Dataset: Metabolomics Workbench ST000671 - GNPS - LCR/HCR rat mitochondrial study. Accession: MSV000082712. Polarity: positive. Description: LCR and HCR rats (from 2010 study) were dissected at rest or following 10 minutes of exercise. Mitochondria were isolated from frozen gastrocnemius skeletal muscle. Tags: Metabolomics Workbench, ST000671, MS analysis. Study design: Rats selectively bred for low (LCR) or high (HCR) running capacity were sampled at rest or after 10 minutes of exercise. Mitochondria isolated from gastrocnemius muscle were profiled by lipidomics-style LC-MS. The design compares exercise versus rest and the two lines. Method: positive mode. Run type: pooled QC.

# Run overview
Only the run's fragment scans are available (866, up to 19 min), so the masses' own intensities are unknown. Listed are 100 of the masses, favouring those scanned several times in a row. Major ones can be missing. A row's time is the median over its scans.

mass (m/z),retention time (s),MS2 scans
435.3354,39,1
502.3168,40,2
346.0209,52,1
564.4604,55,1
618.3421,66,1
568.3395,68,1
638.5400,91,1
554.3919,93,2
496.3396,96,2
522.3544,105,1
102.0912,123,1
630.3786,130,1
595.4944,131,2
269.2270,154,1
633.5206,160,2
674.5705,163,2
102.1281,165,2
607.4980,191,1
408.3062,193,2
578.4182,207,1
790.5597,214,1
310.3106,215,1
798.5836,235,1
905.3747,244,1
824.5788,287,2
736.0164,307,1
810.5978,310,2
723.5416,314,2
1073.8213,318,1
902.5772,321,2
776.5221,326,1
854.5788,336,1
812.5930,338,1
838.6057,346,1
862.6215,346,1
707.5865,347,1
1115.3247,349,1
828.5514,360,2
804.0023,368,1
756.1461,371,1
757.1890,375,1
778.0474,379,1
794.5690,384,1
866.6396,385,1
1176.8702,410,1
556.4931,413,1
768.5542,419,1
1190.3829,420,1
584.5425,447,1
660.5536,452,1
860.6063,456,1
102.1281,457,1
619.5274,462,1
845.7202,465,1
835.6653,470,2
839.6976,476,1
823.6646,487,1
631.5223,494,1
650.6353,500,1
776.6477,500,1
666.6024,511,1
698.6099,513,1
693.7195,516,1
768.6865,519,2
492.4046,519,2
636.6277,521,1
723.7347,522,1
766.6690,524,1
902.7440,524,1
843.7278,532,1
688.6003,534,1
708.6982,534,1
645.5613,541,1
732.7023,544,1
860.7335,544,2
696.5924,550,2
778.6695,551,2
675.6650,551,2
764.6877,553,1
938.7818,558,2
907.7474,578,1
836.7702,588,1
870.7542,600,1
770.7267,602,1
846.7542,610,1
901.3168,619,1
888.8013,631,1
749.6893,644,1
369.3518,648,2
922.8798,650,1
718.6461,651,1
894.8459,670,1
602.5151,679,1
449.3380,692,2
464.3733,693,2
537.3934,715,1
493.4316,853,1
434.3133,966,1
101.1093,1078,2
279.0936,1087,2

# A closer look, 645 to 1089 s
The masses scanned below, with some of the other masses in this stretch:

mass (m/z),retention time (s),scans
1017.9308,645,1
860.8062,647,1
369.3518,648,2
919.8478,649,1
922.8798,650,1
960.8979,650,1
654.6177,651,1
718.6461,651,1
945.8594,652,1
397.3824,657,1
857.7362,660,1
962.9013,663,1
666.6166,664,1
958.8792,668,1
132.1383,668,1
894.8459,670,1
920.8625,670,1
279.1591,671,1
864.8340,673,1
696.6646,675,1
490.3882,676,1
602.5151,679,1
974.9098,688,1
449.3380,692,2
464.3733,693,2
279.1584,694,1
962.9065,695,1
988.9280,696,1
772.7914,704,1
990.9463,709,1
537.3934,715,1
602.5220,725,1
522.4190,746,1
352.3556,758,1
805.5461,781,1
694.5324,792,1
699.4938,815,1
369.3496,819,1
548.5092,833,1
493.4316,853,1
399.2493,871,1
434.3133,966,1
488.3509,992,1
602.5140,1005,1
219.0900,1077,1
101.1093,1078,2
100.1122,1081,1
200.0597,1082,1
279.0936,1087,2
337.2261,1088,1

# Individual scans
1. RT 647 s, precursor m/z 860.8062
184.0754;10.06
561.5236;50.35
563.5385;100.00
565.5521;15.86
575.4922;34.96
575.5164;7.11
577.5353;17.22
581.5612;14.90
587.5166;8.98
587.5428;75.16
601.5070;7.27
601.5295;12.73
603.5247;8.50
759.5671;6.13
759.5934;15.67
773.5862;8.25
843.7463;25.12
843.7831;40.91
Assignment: The ion is C55H106NO5+. Another ion of the same compound would help confirm this.
Annotated peaks:
843.7831 = C55H103O5+ loss of NH3
587.5428 = C39H71O3+
575.4922 = C36H65NO4+•
561.5236 = C37H69O3+
184.0754 = C12H10NO+

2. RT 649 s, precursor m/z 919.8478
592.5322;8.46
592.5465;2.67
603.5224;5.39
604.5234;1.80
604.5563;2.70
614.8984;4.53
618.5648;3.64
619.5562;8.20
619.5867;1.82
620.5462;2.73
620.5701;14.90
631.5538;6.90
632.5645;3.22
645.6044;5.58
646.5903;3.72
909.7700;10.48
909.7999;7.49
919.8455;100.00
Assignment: Best ion formula, uncertain: C57H111N2O6+. Another ion of the same compound would help confirm this.
Annotated peaks:
919.8455 = C57H111N2O6+ precursor
645.6044 = C39H81O6+
632.5645 = C40H74NO4+
631.5538 = C40H73NO4+•
619.5562 = C39H73NO4+•
604.5563 = C38H72N2O3+•
603.5224 = C38H69NO4+•
592.5322 = C37H70NO4+

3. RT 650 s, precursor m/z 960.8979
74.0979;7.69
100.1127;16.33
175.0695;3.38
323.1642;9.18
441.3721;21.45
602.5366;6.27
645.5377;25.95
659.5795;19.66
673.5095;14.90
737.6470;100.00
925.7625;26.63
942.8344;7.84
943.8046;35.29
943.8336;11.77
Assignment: Best ion formula, uncertain: C61H118NO6+. A better scan would help confirm this.

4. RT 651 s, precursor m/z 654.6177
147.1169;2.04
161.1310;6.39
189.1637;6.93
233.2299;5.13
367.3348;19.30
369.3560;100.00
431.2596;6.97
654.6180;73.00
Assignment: Best ion formula, uncertain: C44H80NO2+. A better scan would help confirm this.

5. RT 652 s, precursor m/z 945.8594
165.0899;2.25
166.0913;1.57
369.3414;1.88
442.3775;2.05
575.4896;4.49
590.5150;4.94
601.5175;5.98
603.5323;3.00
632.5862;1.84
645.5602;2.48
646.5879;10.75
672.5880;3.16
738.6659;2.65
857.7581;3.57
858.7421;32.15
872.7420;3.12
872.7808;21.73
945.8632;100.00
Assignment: Best ion formula, uncertain: C59H113N2O6+. Another ion of the same compound would help confirm this.

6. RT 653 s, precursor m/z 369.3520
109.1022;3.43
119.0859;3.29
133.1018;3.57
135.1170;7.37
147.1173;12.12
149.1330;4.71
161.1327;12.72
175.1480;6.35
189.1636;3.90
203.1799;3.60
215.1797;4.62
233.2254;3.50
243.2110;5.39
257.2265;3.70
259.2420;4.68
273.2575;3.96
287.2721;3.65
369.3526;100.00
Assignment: The ion is C27H45+.
Annotated peaks:
369.3526 = C27H45+ precursor
273.2575 = C20H33+ loss of C7H12
259.2420 = C19H31+ loss of C8H14
257.2265 = C19H29+ loss of C8H16
243.2110 = C18H27+ loss of C9H18
215.1797 = C16H23+ loss of C11H22
203.1799 = C15H23+ loss of C12H22
189.1636 = C14H21+ loss of C13H24
175.1480 = C13H19+ loss of C14H26
161.1327 = C12H17+
149.1330 = C11H17+
147.1173 = C11H15+
135.1170 = C10H15+
133.1018 = C10H13+
119.0859 = C9H11+
109.1022 = C8H13+

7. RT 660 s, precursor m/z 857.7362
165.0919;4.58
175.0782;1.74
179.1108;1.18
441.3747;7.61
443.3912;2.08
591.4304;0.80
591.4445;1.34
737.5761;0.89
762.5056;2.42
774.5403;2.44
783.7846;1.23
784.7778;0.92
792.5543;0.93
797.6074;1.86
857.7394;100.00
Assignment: Best ion formula, uncertain: C53H102KO5+. Another ion of the same compound would help confirm this.

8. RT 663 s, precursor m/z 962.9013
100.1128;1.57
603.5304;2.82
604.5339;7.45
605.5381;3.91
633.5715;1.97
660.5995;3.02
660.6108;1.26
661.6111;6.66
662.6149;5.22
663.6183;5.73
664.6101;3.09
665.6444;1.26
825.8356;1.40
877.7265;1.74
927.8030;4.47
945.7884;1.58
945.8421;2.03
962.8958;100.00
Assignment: Best ion formula, uncertain: C61H118NO6+. The selected precursor is its M+2 isotope peak.

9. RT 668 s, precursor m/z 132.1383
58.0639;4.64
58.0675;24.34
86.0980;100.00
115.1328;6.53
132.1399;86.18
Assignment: Best ion formula, uncertain: C7H18NO+. This spectrum alone may not be enough to confirm it. Some main peaks are unassigned, so the spectrum may be mixed.

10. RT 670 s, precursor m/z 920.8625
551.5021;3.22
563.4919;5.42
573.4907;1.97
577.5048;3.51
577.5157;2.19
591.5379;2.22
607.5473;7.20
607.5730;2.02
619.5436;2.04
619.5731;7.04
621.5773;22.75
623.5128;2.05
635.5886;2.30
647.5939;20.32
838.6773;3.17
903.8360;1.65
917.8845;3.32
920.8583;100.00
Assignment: No confident formula. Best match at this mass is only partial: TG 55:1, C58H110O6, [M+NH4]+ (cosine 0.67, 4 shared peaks).

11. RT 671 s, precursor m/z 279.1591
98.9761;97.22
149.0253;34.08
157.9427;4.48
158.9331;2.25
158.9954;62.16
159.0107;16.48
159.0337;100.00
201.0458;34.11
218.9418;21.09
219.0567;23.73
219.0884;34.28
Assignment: Reads as calcium adduct ion (CaC10H27N2O4+).

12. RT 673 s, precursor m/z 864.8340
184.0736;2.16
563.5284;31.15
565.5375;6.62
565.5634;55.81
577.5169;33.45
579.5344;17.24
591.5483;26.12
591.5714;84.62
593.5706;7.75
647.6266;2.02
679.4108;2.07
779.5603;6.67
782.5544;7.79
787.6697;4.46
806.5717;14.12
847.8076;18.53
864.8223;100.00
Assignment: The ion is C55H110NO5+. A better scan would help confirm this.

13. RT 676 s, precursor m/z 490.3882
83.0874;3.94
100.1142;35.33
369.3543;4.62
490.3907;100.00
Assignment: Best ion formula, uncertain: C30H52NO4+. A better scan would help confirm this.

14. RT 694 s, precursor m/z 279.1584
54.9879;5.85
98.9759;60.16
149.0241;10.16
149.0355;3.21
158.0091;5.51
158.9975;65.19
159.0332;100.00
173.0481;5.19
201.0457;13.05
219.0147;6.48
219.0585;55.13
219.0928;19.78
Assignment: Reads as calcium adduct ion (CaC10H27N2O4+).

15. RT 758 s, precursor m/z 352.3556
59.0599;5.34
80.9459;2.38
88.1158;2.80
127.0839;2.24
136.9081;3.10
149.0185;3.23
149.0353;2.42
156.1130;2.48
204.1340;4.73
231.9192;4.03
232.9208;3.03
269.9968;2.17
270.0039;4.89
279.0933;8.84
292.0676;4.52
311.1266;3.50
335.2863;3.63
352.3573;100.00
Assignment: By mass alone: 59.0599 C2H7N2+. No confident formula. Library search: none.

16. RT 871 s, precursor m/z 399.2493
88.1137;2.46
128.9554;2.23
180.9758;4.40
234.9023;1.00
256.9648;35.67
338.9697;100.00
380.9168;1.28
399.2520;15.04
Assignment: Best ion formula, uncertain: C18H40O7P+. Some main peaks are unassigned, so the spectrum may be mixed.

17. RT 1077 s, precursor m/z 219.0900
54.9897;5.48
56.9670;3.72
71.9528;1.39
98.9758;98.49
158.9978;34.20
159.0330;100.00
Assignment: Likely metal adduct ion.

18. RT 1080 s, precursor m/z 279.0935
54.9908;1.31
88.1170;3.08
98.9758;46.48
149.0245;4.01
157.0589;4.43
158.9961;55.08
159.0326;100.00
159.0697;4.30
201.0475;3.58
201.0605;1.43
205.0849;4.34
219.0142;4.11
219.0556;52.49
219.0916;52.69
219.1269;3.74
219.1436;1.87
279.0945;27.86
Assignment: Likely metal adduct ion.

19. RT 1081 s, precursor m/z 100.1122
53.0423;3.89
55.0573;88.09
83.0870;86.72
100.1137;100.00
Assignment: The ion is C6H14N+.

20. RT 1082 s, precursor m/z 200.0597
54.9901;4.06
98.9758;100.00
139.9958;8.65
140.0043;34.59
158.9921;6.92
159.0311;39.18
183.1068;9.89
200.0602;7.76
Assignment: Reads as calcium adduct ion (CaC7H14NO3+).

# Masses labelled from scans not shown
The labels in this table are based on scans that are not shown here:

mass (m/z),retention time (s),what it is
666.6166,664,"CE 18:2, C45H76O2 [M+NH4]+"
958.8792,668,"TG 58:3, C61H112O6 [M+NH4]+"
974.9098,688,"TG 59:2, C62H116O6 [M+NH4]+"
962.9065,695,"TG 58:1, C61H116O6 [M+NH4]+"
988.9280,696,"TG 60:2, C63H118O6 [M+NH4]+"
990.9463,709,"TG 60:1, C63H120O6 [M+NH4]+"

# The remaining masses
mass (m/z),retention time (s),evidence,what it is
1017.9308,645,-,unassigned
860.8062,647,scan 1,probably C55H106NO5+
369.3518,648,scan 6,C27H45+
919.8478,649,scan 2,tentatively C57H111N2O6+
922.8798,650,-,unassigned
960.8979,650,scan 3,tentatively C61H118NO6+
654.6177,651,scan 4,tentatively C44H80NO2+
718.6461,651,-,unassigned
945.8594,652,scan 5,tentatively C59H113N2O6+
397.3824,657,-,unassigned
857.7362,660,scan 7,tentatively C53H102KO5+
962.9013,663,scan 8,perhaps an isotope peak of C61H118NO6+
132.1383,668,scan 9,tentatively C7H18NO+ (the spectrum may be mixed)
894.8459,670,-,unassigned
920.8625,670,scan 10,unassigned
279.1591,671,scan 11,probably a calcium adduct ion
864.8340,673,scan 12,probably C55H110NO5+
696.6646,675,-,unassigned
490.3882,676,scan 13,tentatively C30H52NO4+
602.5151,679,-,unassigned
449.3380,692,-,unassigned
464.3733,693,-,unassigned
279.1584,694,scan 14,probably a calcium adduct ion
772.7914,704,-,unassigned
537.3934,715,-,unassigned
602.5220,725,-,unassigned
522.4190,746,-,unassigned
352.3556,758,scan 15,unassigned
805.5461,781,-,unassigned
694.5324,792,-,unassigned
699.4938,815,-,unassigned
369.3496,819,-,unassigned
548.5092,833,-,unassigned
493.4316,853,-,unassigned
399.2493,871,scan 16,tentatively C18H40O7P+ (the spectrum may be mixed)
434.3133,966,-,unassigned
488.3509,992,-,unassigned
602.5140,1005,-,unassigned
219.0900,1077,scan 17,probably a metal adduct ion
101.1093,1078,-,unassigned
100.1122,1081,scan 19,probably C6H14N+
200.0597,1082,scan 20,probably a calcium adduct ion
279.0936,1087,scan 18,probably a metal adduct ion
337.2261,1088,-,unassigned